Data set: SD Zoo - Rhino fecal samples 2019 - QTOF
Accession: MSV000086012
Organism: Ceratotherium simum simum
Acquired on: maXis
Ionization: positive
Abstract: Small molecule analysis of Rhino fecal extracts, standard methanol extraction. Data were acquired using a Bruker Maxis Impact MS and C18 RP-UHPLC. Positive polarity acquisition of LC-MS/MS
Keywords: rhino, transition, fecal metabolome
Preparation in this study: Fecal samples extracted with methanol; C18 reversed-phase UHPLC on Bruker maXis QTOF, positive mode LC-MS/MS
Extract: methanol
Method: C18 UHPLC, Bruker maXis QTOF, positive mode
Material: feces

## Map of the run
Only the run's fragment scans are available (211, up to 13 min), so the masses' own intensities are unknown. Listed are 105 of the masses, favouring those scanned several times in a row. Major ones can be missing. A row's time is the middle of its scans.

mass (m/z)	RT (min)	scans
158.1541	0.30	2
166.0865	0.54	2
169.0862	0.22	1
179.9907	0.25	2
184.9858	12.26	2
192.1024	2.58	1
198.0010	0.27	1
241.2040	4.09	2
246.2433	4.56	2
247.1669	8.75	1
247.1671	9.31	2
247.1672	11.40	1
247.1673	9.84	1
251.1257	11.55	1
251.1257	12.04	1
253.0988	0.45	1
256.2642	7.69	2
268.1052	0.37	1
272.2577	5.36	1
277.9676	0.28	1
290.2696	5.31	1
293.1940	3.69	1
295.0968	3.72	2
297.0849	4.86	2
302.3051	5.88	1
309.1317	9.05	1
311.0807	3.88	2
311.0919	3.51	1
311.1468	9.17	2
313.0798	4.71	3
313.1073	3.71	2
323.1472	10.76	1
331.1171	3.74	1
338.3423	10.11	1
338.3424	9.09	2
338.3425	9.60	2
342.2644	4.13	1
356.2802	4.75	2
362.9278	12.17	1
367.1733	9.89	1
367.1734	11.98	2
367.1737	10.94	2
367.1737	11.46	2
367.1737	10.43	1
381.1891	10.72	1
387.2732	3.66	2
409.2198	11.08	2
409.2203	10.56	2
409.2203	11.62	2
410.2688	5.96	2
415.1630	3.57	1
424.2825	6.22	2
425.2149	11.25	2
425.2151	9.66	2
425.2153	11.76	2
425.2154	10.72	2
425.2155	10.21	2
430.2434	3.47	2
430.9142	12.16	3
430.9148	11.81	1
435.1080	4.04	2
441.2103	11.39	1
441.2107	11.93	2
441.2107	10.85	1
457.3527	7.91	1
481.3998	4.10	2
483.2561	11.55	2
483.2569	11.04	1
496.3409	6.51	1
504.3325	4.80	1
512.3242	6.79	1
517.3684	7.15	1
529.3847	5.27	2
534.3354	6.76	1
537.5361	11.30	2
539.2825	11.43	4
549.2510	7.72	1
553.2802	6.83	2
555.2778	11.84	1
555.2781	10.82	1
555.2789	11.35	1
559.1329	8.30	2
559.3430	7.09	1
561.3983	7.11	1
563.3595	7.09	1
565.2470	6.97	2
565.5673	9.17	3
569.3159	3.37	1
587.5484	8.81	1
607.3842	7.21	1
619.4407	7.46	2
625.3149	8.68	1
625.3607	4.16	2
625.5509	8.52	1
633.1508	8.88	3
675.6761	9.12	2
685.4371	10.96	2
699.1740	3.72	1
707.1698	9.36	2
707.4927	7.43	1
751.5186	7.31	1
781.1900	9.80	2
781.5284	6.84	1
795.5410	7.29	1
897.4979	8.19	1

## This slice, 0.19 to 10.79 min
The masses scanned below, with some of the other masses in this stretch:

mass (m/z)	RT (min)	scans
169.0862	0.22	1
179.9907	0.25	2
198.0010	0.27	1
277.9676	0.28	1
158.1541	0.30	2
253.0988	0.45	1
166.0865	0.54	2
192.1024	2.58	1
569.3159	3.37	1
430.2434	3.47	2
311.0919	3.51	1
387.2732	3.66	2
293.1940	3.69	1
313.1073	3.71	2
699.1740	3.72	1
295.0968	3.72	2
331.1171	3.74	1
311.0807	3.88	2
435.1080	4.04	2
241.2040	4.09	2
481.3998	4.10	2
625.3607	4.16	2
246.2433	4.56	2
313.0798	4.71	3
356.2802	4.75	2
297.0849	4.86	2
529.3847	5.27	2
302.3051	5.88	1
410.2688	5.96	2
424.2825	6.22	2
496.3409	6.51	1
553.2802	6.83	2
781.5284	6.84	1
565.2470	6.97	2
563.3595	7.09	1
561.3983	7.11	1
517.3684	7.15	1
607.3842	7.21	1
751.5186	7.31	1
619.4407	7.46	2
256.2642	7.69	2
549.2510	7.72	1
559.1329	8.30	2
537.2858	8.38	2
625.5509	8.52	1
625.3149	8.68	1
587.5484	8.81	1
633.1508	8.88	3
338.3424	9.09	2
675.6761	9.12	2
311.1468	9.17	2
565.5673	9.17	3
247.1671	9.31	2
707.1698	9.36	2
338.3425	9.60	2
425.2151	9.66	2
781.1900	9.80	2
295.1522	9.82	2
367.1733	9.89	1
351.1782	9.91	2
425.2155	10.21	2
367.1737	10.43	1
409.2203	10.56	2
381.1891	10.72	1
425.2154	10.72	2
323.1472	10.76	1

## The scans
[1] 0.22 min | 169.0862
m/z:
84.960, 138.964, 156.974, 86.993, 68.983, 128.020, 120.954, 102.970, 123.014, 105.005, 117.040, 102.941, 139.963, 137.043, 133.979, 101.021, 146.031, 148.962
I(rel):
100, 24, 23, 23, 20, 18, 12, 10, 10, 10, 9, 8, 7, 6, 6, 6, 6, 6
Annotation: Tentative composition C9H13O3+. The call may need more than this one scan. Much of the strong signal is not assigned to this ion.

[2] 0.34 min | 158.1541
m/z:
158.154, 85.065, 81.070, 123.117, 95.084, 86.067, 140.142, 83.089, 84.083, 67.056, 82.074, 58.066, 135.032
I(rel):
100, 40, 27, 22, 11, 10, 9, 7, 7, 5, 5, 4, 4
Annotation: [M+H]+ of C9H19NO; best candidate, uncertain: 2,2,6,6-Tetramethyl-4-piperidinol, CC1(C)CC(O)CC(C)(C)N1.
Candidates for C9H19NO [M+H]+, with the chance of each:
- 52% 2,2,6,6-Tetramethyl-4-piperidinol, CC1(C)CC(O)CC(C)(C)N1
- 6% 6-ethyl-2,2-dimethylpiperidin-4-ol, CCC1CC(O)CC(C)(C)N1
- 3% 5-amino-1,3,3-trimethylcyclohexan-1-ol, CC1(C)CC(N)CC(C)(O)C1
- 39% other
Fragment ions:
- 58.066 = C3H8N+
- 81.070 = C6H9+
- 85.065 = C5H9O+ (loss of C4H11N)
- 95.084 = C7H11+
- 123.117 = C9H15+ (loss of H2O + NH3)
- 158.154 = precursor

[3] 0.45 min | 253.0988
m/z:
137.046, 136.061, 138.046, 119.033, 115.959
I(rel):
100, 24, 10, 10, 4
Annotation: Ranked ion formulas (unconfirmed): C15H13N2O2+, score 0.09.

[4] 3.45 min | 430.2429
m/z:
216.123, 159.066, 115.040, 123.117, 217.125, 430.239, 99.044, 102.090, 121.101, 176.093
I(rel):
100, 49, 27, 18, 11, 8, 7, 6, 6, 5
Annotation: [M+H]+ of C21H35NO8, probably COC(=O)CCC(=O)OCCN1C(C)(C)CC(OC(=O)CCC(=O)OC)CC1(C)C.
Candidates for C21H35NO8 [M+H]+, with the chance of each:
- 78% COC(=O)CCC(=O)OCCN1C(C)(C)CC(OC(=O)CCC(=O)OC)CC1(C)C
- 22% other
Fragment ions:
- 99.044 = C5H7O2+
- 115.040 = C5H7O3+ (piece *C(=O)CCC(=O)OC)
- 121.101 = C9H13+
- 123.117 = C9H15+
- 159.066 = C7H11O4+ (piece *CCOC(=O)CCC(=O)OC)
- 176.093 = C7H14NO4+
- 216.123 = C10H18NO4+
- 430.239 = precursor

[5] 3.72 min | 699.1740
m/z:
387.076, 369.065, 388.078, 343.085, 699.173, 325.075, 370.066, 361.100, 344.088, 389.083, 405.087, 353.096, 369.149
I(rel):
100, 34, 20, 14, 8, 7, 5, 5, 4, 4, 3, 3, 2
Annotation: Ranked ion formulas (unconfirmed): C38H32KN2O9+, score 0.10.

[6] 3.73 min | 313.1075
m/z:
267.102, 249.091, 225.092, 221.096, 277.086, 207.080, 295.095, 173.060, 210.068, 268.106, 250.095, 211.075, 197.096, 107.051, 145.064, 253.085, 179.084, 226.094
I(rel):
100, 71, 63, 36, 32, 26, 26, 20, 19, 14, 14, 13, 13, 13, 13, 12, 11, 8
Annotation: Ion C18H17O5+, likely [M+H]+ of C18H16O5; structure open.
Fragment ions:
- 145.064 = C10H9O+
- 173.060 = C11H9O2+
- 197.096 = C14H13O+
- 207.080 = C15H11O+
- 211.075 = C14H11O2+
- 221.096 = C16H13O+ (loss of C2H4O4)
- 225.092 = C15H13O2+ (loss of C3H4O3)
- 249.091 = C17H13O2+ (loss of CH2O2 + H2O)
- 253.085 = C16H13O3+ (loss of C2H4O2)
- 267.102 = C17H15O3+ (loss of CH2O2)
- 277.086 = C18H13O3+ (loss of 2 H2O)
- 295.095 = C18H15O4+ (loss of H2O)

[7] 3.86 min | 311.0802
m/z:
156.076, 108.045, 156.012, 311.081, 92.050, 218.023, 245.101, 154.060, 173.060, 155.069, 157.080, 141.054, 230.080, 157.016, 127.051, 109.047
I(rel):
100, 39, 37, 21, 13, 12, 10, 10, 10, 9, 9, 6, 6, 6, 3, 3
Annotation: [M+H]+ of C12H14N4O4S, probably Sulfadimethoxine, COc1cc(NS(=O)(=O)c2ccc(N)cc2)nc(OC)n1. Likely class: Benzene and substituted derivatives.
Candidates for C12H14N4O4S [M+H]+, with the chance of each:
- 79% Sulfadimethoxine, COc1cc(NS(=O)(=O)c2ccc(N)cc2)nc(OC)n1
- 9% sulphamoprine, COc1cc(OC)nc(NS(=O)(=O)c2ccc(N)cc2)n1
- 5% Sulfadoxine, COc1ncnc(NS(=O)(=O)c2ccc(N)cc2)c1OC
- 7% other
Fragment ions:
- 92.050 = C6H6N+ (piece *c1ccc(N)cc1)
- 108.045 = C6H6NO+
- 141.054 = C7H9O3+
- 154.060 = C6H8N3O2+ (piece *Nc1cc(OC)nc(OC)n1)
- 156.012 = C6H6NO2S+ (piece *S(=O)(=O)c1ccc(N)cc1)
- 156.076 = C6H10N3O2+ (piece *Nc1cc(OC)nc(OC)n1)
- 218.023 = C6H8N3O4S+ (piece *S(=O)(=O)Nc1cc(OC)nc(OC)n1)
- 311.081 = precursor

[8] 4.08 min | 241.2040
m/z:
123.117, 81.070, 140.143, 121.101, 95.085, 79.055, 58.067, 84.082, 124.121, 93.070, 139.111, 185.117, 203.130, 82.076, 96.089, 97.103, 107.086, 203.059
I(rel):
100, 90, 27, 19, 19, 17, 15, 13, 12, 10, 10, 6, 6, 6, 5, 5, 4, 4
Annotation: Fragments with one fitting formula: 140.143 C9H18N+, 84.082 C5H10N+. Ranked ion formulas (unconfirmed): C12H25N4O+, score 0.13.

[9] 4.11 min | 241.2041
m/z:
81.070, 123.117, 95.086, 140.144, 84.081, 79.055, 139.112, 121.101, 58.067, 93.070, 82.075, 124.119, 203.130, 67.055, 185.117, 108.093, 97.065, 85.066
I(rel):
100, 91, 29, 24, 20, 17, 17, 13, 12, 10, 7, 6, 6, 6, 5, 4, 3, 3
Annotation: Fragments with one fitting formula: 140.144 C9H18N+, 84.081 C5H10N+. Possible markers: 84.081 (lysine or pipecolate immonium). Ranked ion formulas (unconfirmed): C12H25N4O+, score 0.10.

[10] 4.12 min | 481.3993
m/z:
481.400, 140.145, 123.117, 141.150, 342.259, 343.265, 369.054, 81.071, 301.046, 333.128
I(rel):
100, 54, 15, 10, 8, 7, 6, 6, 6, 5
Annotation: Fragments with one fitting formula: 123.117 C9H15+, 81.071 C6H9+.

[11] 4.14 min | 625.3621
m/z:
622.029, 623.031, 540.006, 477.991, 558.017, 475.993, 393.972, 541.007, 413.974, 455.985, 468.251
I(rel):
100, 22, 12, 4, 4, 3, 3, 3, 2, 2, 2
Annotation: The ion is C34H49N4O7+. A better scan would help confirm this. Much of the strong signal is not assigned to this ion.

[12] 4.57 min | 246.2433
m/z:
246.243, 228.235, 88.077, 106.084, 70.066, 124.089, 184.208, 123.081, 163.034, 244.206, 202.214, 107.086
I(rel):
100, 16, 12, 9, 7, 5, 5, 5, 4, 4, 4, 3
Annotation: The ion is C14H32NO2+. A better scan would help confirm this.

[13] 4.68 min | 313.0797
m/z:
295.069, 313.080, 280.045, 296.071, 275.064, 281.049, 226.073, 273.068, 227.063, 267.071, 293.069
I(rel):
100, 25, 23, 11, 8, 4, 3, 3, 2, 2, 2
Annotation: [M+H]+ of C14H11F3N2O3, probably 5-Hydroxyflunixin, Cc1c(Nc2ncc(O)cc2C(=O)O)cccc1C(F)(F)F. Likely class: Benzene and substituted derivatives.
Candidates for C14H11F3N2O3 [M+H]+, with the chance of each:
- 90% 5-Hydroxyflunixin, Cc1c(Nc2ncc(O)cc2C(=O)O)cccc1C(F)(F)F
- 10% other
Fragment ions:
- 295.069 = C14H10F3N2O2+ (loss of H2O)
- 313.080 = precursor

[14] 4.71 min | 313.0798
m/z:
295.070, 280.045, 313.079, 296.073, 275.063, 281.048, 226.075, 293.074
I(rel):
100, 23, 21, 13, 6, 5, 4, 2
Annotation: [M+H]+ of C14H11F3N2O3, probably 5-Hydroxyflunixin, Cc1c(Nc2ncc(O)cc2C(=O)O)cccc1C(F)(F)F. Likely class: Benzene and substituted derivatives.
Candidates for C14H11F3N2O3 [M+H]+, with the chance of each:
- 90% 5-Hydroxyflunixin, Cc1c(Nc2ncc(O)cc2C(=O)O)cccc1C(F)(F)F
- 10% other
Fragment ions:
- 295.070 = C14H10F3N2O2+ (loss of H2O)
- 313.079 = precursor

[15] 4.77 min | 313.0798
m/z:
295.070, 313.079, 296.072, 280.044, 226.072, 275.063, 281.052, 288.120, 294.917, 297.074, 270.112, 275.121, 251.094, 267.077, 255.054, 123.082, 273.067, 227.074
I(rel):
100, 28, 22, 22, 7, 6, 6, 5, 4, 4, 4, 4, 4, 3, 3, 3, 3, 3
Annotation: [M+H]+ of C14H11F3N2O3, probably 5-Hydroxyflunixin, Cc1c(Nc2ncc(O)cc2C(=O)O)cccc1C(F)(F)F.
Candidates for C14H11F3N2O3 [M+H]+, with the chance of each:
- 88% 5-Hydroxyflunixin, Cc1c(Nc2ncc(O)cc2C(=O)O)cccc1C(F)(F)F
- 12% other
Fragment ions:
- 281.052 = C13H8F3N2O2+ (loss of CH4O)
- 295.070 = C14H10F3N2O2+ (loss of H2O)
- 313.079 = precursor

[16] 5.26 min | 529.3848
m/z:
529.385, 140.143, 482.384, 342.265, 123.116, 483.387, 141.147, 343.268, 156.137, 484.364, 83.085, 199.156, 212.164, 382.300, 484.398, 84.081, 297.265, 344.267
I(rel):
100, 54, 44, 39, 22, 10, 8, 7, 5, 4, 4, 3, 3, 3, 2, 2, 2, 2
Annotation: Tentative composition C28H53N2O7+.
Fragment ions:
- 83.085 = C6H11+
- 84.081 = C5H10N+
- 123.116 = C9H15+
- 140.143 = C9H18N+
- 212.164 = C12H22NO2+
- 342.265 = C19H36NO4+
- 484.364 = C27H50NO6+ (loss of CH3NO)
- 529.385 = precursor

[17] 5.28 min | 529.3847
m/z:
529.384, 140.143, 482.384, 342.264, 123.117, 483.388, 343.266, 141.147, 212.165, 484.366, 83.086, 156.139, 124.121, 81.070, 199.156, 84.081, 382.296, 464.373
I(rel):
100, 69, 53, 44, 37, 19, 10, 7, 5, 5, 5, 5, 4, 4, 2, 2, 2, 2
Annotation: Tentative composition C28H53N2O7+.
Fragment ions:
- 81.070 = C6H9+
- 83.086 = C6H11+
- 123.117 = C9H15+
- 140.143 = C9H18N+
- 156.139 = C9H18NO+
- 212.165 = C12H22NO2+
- 342.264 = C19H36NO4+
- 484.366 = C27H50NO6+ (loss of CH3NO)
- 529.384 = precursor

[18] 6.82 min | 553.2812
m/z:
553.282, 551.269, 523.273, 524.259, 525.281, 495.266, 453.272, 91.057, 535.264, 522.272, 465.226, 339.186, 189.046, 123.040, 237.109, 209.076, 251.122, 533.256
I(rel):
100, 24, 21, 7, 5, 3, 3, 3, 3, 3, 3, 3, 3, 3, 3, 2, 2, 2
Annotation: Tentative composition C30H42NaO8+. A better scan would help confirm this.

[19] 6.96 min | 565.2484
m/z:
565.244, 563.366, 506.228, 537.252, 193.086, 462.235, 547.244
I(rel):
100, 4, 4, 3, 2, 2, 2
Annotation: Tentative composition C33H33N4O5+. A better scan would help confirm this.
Fragment ions:
- 193.086 = C11H13O3+
- 537.252 = C32H33N4O4+ (loss of CO)
- 565.244 = precursor

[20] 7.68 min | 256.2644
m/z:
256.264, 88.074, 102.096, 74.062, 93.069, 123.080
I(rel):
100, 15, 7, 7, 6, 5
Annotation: The ion is C16H34NO+. A better scan would help confirm this.

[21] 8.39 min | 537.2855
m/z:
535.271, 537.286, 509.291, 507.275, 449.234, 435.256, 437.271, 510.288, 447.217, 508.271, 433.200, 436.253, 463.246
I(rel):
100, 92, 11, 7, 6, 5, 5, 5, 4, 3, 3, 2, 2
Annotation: Tentative composition C33H37N4O3+. A better scan would help confirm this.

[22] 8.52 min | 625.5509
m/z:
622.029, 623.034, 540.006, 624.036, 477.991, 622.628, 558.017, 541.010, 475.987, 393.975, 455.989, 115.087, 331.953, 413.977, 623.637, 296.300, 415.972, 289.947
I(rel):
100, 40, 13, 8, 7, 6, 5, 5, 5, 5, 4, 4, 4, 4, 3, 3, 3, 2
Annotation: The ion is C37H73N2O5+. Much of the strong signal is not assigned to this ion.

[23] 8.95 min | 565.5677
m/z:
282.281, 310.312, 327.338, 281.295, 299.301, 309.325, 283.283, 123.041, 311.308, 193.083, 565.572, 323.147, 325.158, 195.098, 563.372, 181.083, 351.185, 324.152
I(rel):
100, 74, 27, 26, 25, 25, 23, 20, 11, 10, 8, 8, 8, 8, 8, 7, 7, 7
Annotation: Ion C36H73N2O2+, likely [M+H]+ of C36H72N2O2; structure open. A better scan would help confirm this.
Candidates for C36H72N2O2 [M+H]+, with the chance of each:
- 22% N-[2-(hexadecanoylamino)ethyl]octadecanamide, CCCCCCCCCCCCCCCCCC(=O)NCCNC(=O)CCCCCCCCCCCCCCC
- 9% N-[4-(hexadecanoylamino)butyl]hexadecanamide, CCCCCCCCCCCCCCCC(=O)NCCCCNC(=O)CCCCCCCCCCCCCCC
- 69% other
Fragment ions:
- 281.295 = C18H37N2+
- 282.281 = C18H36NO+
- 309.325 = C20H41N2+
- 310.312 = C20H40NO+
- 311.308 = C19H39N2O+
- 327.338 = C20H43N2O+
- 565.572 = precursor

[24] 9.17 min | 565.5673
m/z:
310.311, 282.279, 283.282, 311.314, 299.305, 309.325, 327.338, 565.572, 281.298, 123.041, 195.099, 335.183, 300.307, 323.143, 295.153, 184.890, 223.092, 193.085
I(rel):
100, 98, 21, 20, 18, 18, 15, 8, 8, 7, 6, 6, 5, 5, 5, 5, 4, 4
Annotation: Tentative composition C36H73N2O2+. A better scan would help confirm this.
Candidates for C36H72N2O2 [M+H]+, with the chance of each:
- 13% N-[2-(hexadecanoylamino)ethyl]octadecanamide, CCCCCCCCCCCCCCCCCC(=O)NCCNC(=O)CCCCCCCCCCCCCCC
- 10% N-[4-(hexadecanoylamino)butyl]hexadecanamide, CCCCCCCCCCCCCCCC(=O)NCCCCNC(=O)CCCCCCCCCCCCCCC
- 77% other
Fragment ions:
- 282.279 = C18H36NO+
- 299.305 = C18H39N2O+
- 309.325 = C20H41N2+
- 310.311 = C20H40NO+
- 327.338 = C20H43N2O+
- 565.572 = precursor

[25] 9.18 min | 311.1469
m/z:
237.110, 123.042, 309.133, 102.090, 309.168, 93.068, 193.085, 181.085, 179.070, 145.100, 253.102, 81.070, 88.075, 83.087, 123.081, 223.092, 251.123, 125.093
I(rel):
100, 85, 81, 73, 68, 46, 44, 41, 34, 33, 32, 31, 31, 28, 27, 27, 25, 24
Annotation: Tentative composition C14H24NaO6+. A better scan would help confirm this.
Fragment ions:
- 81.070 = C6H9+
- 123.081 = C8H11O+
- 125.093 = C6H14NaO+
- 145.100 = C11H13+
- 193.085 = C11H13O3+

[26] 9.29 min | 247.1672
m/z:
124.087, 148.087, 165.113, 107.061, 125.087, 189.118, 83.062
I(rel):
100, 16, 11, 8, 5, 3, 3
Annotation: Tentative composition C12H19N6+.
Fragment ions:
- 107.061 = C6H7N2+
- 124.087 = C6H10N3+
- 148.087 = C8H10N3+ (loss of C4H9N3)
- 165.113 = C8H13N4+ (loss of C4H6N2)

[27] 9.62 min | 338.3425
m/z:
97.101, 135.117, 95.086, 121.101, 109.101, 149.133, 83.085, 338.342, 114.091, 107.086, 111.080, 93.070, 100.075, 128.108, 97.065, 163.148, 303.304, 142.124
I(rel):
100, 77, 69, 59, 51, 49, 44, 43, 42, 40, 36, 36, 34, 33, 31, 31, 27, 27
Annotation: Ion C22H44NO+, likely [M+H]+ of C22H43NO; structure open. Likely class: Fatty Acyls.
Fragment ions:
- 83.085 = C6H11+
- 93.070 = C7H9+
- 95.086 = C7H11+
- 97.065 = C6H9O+
- 97.101 = C7H13+
- 100.075 = C5H10NO+
- 107.086 = C8H11+
- 109.101 = C8H13+
- 111.080 = C7H11O+
- 114.091 = C6H12NO+
- 121.101 = C9H13+
- 128.108 = C7H14NO+
- 135.117 = C10H15+
- 142.124 = C8H16NO+
- 149.133 = C11H17+
- 163.148 = C12H19+
- 303.304 = C22H39+ (loss of H2O + NH3)
- 338.342 = precursor

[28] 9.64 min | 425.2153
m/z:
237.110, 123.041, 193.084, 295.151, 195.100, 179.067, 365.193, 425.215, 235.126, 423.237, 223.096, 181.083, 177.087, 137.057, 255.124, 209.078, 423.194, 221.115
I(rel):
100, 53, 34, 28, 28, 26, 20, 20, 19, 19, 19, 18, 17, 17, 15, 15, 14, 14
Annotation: Ion C20H34NaO8+, likely [M+Na]+ of C20H34O8; structure open.
Fragment ions:
- 137.057 = C6H10NaO2+
- 179.067 = C8H12NaO3+
- 181.083 = C8H14NaO3+
- 193.084 = C9H14NaO3+
- 195.100 = C9H16NaO3+
- 209.078 = C9H14NaO4+
- 221.115 = C11H18NaO3+
- 223.096 = C12H15O4+
- 255.124 = C13H19O5+
- 295.151 = C14H24NaO5+
- 365.193 = C18H30NaO6+ (loss of C2H4O2)
- 425.215 = precursor

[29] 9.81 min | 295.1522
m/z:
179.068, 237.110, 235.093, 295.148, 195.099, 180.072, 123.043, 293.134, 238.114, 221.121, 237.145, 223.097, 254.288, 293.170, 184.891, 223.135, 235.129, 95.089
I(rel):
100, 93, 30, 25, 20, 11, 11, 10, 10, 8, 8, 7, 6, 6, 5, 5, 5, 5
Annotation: Tentative composition C14H24NaO5+.
Candidates for C14H24O5 [M+Na]+, with the chance of each:
- 16% 1,2-bis[(4S)-2,2-dimethyl-1,3-dioxolan-4-yl]but-3-en-2-ol, C=CC(O)(CC1COC(C)(C)O1)C1COC(C)(C)O1
- 84% other
Fragment ions:
- 179.068 = C8H12NaO3+
- 195.099 = C9H16NaO3+
- 223.135 = C13H19O3+
- 235.093 = C11H16NaO4+ (loss of C3H8O)
- 235.129 = C12H20NaO3+ (loss of C2H4O2)
- 237.145 = C12H22NaO3+ (loss of C2H2O2)
- 295.148 = precursor

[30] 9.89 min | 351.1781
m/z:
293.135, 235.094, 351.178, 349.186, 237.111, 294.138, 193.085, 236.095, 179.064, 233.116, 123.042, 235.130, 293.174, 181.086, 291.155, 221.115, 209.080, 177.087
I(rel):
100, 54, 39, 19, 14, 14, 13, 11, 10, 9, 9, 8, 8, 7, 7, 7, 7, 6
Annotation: Ion C17H28NaO6+, likely [M+Na]+ of C17H28O6; structure open.
Fragment ions:
- 177.087 = C9H14NaO2+
- 181.086 = C10H13O3+
- 221.115 = C11H18NaO3+
- 235.094 = C11H16NaO4+
- 235.130 = C12H20NaO3+
- 291.155 = C15H24NaO4+ (loss of C2H4O2)
- 293.135 = C14H22NaO5+ (loss of C3H6O)
- 351.178 = precursor

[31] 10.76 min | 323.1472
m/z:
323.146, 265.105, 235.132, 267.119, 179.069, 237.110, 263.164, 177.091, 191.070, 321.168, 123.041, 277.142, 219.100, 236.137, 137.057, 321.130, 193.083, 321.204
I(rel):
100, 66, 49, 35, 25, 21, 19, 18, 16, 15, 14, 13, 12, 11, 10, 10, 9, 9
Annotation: Tentative composition C15H24NaO6+. The call may need more than this one scan.
Fragment ions:
- 137.057 = C6H10NaO2+
- 177.091 = C11H13O2+
- 179.069 = C8H12NaO3+
- 193.083 = C9H14NaO3+
- 265.105 = C12H18NaO5+ (loss of C3H6O)
- 267.119 = C12H20NaO5+ (loss of C3H4O)
- 277.142 = C14H22NaO4+ (loss of CH2O2)
- 323.146 = precursor

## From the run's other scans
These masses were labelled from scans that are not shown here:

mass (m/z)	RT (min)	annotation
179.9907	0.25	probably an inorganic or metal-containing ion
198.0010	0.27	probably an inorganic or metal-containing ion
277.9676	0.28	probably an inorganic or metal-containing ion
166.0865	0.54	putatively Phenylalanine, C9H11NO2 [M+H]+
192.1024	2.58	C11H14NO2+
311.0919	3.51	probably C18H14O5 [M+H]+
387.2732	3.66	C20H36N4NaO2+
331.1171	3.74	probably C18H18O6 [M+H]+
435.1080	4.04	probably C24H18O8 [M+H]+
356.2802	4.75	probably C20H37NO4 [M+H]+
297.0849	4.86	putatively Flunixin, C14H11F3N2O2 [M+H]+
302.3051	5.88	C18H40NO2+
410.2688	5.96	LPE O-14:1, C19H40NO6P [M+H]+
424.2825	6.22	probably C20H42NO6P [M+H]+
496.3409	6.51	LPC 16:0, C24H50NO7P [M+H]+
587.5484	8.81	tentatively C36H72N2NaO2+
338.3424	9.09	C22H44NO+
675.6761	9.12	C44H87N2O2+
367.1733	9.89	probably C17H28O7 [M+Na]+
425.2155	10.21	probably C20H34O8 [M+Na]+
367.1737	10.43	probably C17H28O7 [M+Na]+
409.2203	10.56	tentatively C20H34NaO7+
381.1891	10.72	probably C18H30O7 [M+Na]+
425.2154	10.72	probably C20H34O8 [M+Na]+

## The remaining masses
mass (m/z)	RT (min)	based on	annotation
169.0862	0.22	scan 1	tentatively C9H13O3+ (the spectrum may be mixed)
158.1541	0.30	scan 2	tentatively 2,2,6,6-Tetramethyl-4-piperidinol, C9H19NO [M+H]+, usually a lab contaminant
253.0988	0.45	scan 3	unlabelled
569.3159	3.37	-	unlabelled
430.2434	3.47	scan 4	likely COC(=O)CCC(=O)OCCN1C(C)(C)CC(OC(=O)CCC(=O)OC)CC1(C)C, C21H35NO8 [M+H]+, usually a lab contaminant
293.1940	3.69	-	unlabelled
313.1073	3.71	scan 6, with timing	probably [M+H-H2O]+ of the molecule that gives 331.1171 (C18H18O6)
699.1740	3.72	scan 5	unlabelled
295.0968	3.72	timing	probably [M+H-2H2O]+ of the molecule that gives 331.1171 (C18H18O6)
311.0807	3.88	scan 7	likely Sulfadimethoxine, C12H14N4O4S [M+H]+, often an added standard
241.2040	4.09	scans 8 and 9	unlabelled
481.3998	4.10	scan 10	unlabelled
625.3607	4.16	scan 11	probably C34H49N4O7+ (the spectrum may be mixed)
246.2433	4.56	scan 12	probably C14H32NO2+
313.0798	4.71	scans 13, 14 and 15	likely 5-Hydroxyflunixin, C14H11F3N2O3 [M+H]+
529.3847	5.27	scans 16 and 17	tentatively C28H53N2O7+
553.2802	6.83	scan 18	tentatively C30H42NaO8+
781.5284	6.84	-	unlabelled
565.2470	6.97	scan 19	tentatively C33H33N4O5+
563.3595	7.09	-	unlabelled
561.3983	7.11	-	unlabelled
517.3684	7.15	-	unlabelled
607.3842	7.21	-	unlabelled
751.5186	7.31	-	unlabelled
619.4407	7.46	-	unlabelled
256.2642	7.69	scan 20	probably C16H34NO+
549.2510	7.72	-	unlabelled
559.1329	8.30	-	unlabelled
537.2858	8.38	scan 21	tentatively C33H37N4O3+
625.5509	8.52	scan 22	probably C37H73N2O5+ (the spectrum may be mixed)
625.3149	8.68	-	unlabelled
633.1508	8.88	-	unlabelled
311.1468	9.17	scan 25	tentatively C14H24NaO6+
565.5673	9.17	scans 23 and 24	probably C36H72N2O2 [M+H]+
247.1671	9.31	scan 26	tentatively C12H19N6+
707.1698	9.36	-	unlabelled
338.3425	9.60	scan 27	probably C22H43NO [M+H]+
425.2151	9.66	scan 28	probably C20H34O8 [M+Na]+
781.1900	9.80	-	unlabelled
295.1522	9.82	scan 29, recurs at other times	tentatively C14H24NaO5+ (perhaps background, or a peak's tail)
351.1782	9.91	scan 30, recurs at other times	probably C17H28O6 [M+Na]+ (perhaps background, or a peak's tail)
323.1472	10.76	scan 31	tentatively C15H24NaO6+

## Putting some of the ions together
- At 3.74 min, 3 masses probably come from one molecule, C18H18O6: 331.1171 [M+H]+, 313.1073 [M+H-H2O]+ and 295.0968 [M+H-2H2O]+.